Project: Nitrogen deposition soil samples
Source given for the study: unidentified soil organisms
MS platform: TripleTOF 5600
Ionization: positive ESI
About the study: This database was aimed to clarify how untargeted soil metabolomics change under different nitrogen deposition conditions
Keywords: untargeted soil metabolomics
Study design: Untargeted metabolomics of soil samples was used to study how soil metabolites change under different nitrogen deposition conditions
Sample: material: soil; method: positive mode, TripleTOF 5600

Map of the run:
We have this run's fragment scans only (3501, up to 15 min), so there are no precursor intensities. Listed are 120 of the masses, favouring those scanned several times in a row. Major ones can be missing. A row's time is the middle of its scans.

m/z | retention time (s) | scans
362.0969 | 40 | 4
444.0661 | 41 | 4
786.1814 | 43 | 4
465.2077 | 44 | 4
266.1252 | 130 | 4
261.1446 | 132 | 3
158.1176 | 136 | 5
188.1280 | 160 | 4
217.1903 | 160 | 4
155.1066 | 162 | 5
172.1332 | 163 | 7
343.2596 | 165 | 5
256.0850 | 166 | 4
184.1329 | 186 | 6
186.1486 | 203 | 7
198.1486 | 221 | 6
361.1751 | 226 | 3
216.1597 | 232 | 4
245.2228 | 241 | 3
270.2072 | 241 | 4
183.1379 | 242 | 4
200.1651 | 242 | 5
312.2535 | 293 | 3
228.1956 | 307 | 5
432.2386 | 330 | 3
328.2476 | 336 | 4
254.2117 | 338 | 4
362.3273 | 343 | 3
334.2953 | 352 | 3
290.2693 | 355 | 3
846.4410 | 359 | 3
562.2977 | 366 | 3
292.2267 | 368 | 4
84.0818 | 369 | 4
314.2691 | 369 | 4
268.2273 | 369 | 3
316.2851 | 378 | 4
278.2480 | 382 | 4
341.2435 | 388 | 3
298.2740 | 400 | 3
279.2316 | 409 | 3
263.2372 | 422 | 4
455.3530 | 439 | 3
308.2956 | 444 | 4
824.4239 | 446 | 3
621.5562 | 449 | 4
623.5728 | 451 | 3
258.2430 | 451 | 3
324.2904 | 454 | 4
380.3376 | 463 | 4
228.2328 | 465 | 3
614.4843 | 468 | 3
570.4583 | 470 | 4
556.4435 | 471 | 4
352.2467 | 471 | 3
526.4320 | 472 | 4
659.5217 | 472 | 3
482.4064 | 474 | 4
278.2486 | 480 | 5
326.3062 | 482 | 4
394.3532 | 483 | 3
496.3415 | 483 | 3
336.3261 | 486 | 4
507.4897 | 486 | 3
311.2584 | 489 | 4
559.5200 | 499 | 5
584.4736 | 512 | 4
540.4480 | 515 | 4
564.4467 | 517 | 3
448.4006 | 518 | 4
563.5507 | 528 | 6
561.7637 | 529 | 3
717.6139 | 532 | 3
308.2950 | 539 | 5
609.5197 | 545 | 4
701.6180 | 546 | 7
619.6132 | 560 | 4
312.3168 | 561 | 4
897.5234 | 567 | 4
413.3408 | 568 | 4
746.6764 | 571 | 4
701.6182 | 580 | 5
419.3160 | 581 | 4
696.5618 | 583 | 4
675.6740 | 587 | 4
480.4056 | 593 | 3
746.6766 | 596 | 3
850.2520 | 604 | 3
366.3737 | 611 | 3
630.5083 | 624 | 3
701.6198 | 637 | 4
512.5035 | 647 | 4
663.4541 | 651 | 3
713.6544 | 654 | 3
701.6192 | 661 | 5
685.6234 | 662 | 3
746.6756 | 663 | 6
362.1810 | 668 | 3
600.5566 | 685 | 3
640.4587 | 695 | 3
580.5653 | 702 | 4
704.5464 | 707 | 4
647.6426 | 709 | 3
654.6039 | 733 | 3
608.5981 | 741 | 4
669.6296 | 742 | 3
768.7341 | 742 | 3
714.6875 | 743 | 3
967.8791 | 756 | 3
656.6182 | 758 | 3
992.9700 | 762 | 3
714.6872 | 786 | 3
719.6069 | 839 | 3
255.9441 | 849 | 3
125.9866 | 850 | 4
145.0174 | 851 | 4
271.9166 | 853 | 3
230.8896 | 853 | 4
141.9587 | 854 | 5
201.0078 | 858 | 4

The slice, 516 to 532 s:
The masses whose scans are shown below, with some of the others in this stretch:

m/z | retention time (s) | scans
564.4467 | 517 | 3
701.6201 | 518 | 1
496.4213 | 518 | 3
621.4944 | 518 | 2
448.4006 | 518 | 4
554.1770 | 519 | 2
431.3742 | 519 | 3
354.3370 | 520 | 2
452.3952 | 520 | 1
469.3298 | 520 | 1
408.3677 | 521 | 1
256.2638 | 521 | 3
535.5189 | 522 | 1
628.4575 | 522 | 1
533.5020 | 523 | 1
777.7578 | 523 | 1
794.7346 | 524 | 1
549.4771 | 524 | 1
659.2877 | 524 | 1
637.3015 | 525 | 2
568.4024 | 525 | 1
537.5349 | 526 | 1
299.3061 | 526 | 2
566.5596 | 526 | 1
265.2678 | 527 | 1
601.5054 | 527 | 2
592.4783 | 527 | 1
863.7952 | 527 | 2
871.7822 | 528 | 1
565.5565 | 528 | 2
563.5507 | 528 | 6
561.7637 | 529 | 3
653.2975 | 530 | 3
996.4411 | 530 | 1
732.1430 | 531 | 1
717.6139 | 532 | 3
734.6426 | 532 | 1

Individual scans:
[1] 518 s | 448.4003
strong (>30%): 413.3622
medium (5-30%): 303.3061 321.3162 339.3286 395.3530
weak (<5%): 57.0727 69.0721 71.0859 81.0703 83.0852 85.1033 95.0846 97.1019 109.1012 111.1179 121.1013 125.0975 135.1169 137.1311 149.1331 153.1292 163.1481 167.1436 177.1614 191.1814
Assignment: A weak lead: MG 22:0;O, C25H50O5, [M+NH4]+.
Annotated peaks: m/z 413.3622 C25H49O4+; m/z 395.3530 C25H47O3+; m/z 339.3286 C22H43O2+; m/z 321.3162 C22H41O+; m/z 303.3061 C22H39+; m/z 163.1481 C12H19+

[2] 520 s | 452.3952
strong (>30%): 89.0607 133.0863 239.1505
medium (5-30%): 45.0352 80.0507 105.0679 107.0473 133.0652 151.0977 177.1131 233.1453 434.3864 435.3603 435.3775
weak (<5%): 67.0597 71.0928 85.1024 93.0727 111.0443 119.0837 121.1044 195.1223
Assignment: The ion is C24H54NO6+. Class: Organooxygen compounds.
Annotated peaks: m/z 434.3864 C24H52NO5+; m/z 239.1505 C10H23O6+; m/z 151.0977 C6H15O4+; m/z 133.0652 C9H9O+

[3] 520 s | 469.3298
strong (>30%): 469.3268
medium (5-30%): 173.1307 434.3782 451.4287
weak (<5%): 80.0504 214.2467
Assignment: Comes out with scan 1, and the two masses fit one molecule, C25H50O5, as [M+NH4]+ there and [M+K]+ here. So this ion is probably C25H50KO5+.

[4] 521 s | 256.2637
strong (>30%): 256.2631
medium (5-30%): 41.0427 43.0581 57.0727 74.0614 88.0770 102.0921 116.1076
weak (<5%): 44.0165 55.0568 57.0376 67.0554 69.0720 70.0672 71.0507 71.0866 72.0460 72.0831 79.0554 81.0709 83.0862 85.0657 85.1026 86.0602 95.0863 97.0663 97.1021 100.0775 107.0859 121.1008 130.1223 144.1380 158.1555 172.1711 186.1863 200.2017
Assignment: The ion is C16H34NO+. A better scan would help confirm this.

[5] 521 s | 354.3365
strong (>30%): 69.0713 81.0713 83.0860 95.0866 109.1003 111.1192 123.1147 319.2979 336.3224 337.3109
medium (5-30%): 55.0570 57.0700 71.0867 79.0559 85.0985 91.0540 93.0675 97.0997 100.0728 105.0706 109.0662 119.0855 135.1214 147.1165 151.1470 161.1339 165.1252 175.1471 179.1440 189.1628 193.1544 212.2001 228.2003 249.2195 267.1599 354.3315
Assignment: Ion formula probably C22H44NO2+.

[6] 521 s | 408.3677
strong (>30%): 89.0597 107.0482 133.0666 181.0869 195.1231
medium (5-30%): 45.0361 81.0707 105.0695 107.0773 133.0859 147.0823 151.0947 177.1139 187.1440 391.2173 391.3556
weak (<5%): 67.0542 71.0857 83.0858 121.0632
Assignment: Likely formula C22H46O5 ([M+NH4]+, ion C22H50NO5+).
Annotated peaks: m/z 195.1231 C8H19O5+; m/z 105.0695 C8H9+; m/z 81.0707 C6H9+; m/z 67.0542 C5H7+
Chance of each structure for C22H46O5 [M+NH4]+: 2-[2-[2-(2-tetradecoxyethoxy)ethoxy]ethoxy]ethanol, CCCCCCCCCCCCCCOCCOCCOCCOCCO 0.13; CCCCCCCCCCCCC(C)OCCOCCOCCOCCO (in silico) 0.05; other 0.82

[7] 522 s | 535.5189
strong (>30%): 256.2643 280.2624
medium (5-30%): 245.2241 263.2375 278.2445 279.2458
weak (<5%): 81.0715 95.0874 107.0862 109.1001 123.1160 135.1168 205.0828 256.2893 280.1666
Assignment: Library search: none. Tentative formulas, best first: C34H67N2O2+, score 0.69. Assuming C34H67N2O2+: assigned product ions: 280.2624 C18H34NO+, 263.2375 C18H31O+, 256.2643 C16H34NO+, 245.2241 C13H29N2O2+, 135.1168 C10H15+.

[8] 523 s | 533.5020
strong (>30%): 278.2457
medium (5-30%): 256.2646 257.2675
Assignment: [2M+Na]+ of C16H33NO; probably Palmitamide, CCCCCCCCCCCCCCCC(N)=O or a near isomer. Another ion of the same compound would help confirm this.
Annotated peaks: m/z 278.2457 C16H33NNaO+; m/z 256.2646 C16H34NO+

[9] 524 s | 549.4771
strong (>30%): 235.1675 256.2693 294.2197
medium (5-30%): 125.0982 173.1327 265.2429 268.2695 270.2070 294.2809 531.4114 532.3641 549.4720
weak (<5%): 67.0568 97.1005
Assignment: Elutes with scan 8, and together they fit one molecule, C16H33NO, as [2M+Na]+ there and [2M+K]+ here. That would make the ion C32H66KN2O2+.

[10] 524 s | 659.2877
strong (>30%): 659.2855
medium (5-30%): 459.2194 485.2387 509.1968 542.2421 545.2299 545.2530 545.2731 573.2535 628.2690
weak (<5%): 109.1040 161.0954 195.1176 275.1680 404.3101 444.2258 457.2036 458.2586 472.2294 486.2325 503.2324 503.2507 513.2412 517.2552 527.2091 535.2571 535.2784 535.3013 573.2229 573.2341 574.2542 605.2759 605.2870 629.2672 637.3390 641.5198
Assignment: Likely formula C37H40N4O6 ([M+Na]+, ion C37H40N4NaO6+). Another ion of the same compound would help confirm this.
Annotated peaks: m/z 659.2855 precursor; m/z 628.2690 C36H37N4NaO5+•; m/z 573.2535 C35H33N4O4+; m/z 573.2341 C34H34N2NaO5+; m/z 573.2229 C35H34NaO6+; m/z 472.2294 C33H30NO2+; m/z 275.1680 C9H24N4NaO4+; m/z 195.1176 C15H15+; m/z 161.0954 C11H13O+

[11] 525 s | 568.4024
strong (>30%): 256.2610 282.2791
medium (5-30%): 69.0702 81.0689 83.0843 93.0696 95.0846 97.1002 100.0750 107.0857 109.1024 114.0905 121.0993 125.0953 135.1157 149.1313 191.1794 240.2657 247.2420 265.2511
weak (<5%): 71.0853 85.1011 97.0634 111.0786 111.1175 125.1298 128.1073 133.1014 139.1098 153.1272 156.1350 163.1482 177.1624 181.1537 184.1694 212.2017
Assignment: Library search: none. Formula: undetermined. Low-mass fragments fit 109.1024 C8H13+, 107.0857 C8H11+, 93.0696 C7H9+, 69.0702 C5H9+.

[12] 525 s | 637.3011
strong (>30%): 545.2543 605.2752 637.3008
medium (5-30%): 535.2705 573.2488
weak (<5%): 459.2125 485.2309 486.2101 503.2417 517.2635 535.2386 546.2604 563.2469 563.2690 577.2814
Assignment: Appears at about the same time as scan 10, and the two masses fit one molecule, C37H40N4O6, as [M+Na]+ there and [M+H]+ here. The ion is then C37H41N4O6+.
Annotated peaks: m/z 637.3008 precursor; m/z 605.2752 C36H37N4O5+; m/z 573.2488 C35H33N4O4+; m/z 563.2690 C34H35N4O4+; m/z 545.2543 C34H33N4O3+; m/z 535.2705 C33H35N4O3+; m/z 485.2309 C31H33O5+
Chance of each structure for C37H40N4O6 [M+H]+: C=Cc1c(C)c2cc3nc(c(CC(=O)OC)c4nc(cc5[nH]c(cc1[nH]2)c(C)c5CC)C(C)=C4C(=O)OC)C(=CCC(=O)OC)C3C 0.26; C=Cc1c(C)c2cc3nc(c(CCC(=O)OC)c4nc(cc5[nH]c(cc1[nH]2)c(C)c5CC)C(C)=C4C(=O)OC)C(CCC(=O)O)=C3C 0.03; other 0.71

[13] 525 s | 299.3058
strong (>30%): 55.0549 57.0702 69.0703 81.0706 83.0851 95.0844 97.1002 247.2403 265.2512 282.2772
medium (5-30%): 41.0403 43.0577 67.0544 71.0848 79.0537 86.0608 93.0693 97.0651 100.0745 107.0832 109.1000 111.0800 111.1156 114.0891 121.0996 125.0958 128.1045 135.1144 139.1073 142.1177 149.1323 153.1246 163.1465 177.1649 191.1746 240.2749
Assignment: Likely formula C18H38N2O ([M+H]+, ion C18H39N2O+).

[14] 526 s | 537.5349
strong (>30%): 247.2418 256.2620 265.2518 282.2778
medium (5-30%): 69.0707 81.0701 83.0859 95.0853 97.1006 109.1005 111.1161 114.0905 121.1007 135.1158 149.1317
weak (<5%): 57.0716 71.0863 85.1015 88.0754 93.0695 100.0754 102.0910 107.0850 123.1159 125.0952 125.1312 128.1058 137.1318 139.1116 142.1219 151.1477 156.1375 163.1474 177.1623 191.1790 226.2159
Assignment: The ion is C34H69N2O2+. Class: Fatty Acyls.
Annotated peaks: m/z 282.2778 C18H36NO+; m/z 265.2518 C18H33O+; m/z 247.2418 C18H31+; m/z 163.1474 C12H19+; m/z 149.1317 C11H17+; m/z 121.1007 C9H13+; m/z 114.0905 C6H12NO+; m/z 111.1161 C8H15+; m/z 109.1005 C8H13+; m/z 100.0754 C5H10NO+; m/z 97.1006 C7H13+; m/z 95.0853 C7H11+; m/z 88.0754 C4H10NO+; m/z 83.0859 C6H11+; m/z 81.0701 C6H9+; m/z 69.0707 C5H9+

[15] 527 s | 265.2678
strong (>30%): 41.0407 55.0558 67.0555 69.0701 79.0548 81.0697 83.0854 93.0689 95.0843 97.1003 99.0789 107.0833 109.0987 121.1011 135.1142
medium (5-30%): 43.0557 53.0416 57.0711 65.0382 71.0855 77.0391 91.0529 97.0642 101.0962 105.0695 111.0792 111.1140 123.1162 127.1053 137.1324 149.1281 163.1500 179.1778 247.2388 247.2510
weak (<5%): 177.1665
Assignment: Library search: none. Formula: undetermined. Low-mass fragments fit 65.0382 C5H5+.

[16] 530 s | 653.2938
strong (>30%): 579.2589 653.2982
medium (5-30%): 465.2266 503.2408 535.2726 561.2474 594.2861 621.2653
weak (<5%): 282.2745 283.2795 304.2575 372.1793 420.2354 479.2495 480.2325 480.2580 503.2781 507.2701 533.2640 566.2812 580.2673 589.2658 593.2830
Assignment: Likely formula C37H40N4O7 ([M+H]+, ion C37H41N4O7+).
Annotated peaks: m/z 653.2982 precursor; m/z 580.2673 C36H38NO6+; m/z 579.2589 C34H35N4O5+; m/z 503.2408 C31H35O6+
Chance of each structure for C37H40N4O7 [M+H]+: C=Cc1c(C)c2cc3nc(c4c5nc(cc6[nH]c(cc1[nH]2)c(C)c6CC)C(C)=C5C(=O)OC4(OC)C(=O)OC)C(CCC(=O)OC)C3C 0.30; C=Cc1c2[nH]c(c1C)C=C1N=C(C(=C(O)C(=O)OC)C3=NC(=CC4=NC(=C2)C(C)=C4CC)C(C)=C3C(=O)OC)C(CCC(=O)OC)C1C 0.24; CCC1=C(C=O)c2cc3[nH]c(cc4nc(c5c6[nH]c(cc1n2)c(C)c6C(=O)C5(OC)C(=O)OC)C(CCC(=O)OC)C4C)c(C)c3CC (in silico) 0.03; other 0.43

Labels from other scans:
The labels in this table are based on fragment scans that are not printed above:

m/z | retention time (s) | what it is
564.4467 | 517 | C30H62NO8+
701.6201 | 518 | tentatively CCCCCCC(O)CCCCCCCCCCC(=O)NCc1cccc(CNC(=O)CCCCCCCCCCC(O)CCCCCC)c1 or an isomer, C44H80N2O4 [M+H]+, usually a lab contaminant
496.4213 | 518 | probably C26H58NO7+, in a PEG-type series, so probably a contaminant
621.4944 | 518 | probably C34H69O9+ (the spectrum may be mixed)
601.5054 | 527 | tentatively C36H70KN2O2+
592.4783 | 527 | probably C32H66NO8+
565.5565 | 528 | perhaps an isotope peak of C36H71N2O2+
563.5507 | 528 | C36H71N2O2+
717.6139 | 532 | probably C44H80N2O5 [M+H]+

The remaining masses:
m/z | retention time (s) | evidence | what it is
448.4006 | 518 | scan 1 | tentatively MG 22:0;O, C25H50O5 [M+NH4]+
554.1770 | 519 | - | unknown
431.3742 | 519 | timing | probably [M+H]+ of the molecule that gives 448.4006 (tentatively MG 22:0;O)
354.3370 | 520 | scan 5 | tentatively C22H44NO2+
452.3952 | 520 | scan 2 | C24H54NO6+, in a PEG-type series, so probably a contaminant
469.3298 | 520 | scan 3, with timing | probably [M+K]+ of the molecule that gives 448.4006 (tentatively MG 22:0;O)
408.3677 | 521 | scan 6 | probably C22H46O5 [M+NH4]+, in a PEG-type series, so probably a contaminant
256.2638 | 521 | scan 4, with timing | probably [M+H]+ of the molecule that gives 533.5020 (likely Palmitamide or an isomer), usually a lab contaminant
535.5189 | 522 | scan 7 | unknown
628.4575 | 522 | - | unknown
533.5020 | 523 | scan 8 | likely Palmitamide or an isomer, C16H33NO [2M+Na]+, usually a lab contaminant
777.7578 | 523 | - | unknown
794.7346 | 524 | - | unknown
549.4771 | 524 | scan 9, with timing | probably [2M+K]+ of the molecule that gives 533.5020 (likely Palmitamide or an isomer), usually a lab contaminant
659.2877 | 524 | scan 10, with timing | probably [M+Na]+ of the molecule that gives 637.3015 (C37H40N4O6)
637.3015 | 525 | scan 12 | probably C37H40N4O6 [M+H]+
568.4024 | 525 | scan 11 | unknown
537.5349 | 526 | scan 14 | C34H69N2O2+
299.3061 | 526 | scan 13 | probably C18H38N2O [M+H]+
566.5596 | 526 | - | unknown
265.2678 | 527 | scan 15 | unknown
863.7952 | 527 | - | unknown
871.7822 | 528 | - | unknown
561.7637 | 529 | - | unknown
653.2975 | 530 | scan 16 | probably C37H40N4O7 [M+H]+
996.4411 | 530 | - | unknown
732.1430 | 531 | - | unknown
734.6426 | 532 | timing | probably [M+NH4]+ of the molecule that gives 717.6139 (C44H80N2O5)

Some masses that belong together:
- At 518 s, 3 masses probably come from one molecule, tentatively MG 22:0;O (C25H50O5): 448.4006 [M+NH4]+, 431.3742 [M+H]+ and 469.3298 [M+K]+.
- At 523 s, 3 masses probably come from one molecule, likely Palmitamide or an isomer (C16H33NO), usually a lab contaminant: 533.5020 [2M+Na]+, 256.2638 [M+H]+ and 549.4771 [2M+K]+.
- At 525 s, 2 masses probably come from one molecule, C37H40N4O6: 637.3015 [M+H]+ and 659.2877 [M+Na]+.
- At 532 s, 2 masses probably come from one molecule, C44H80N2O5: 717.6139 [M+H]+ and 734.6426 [M+NH4]+.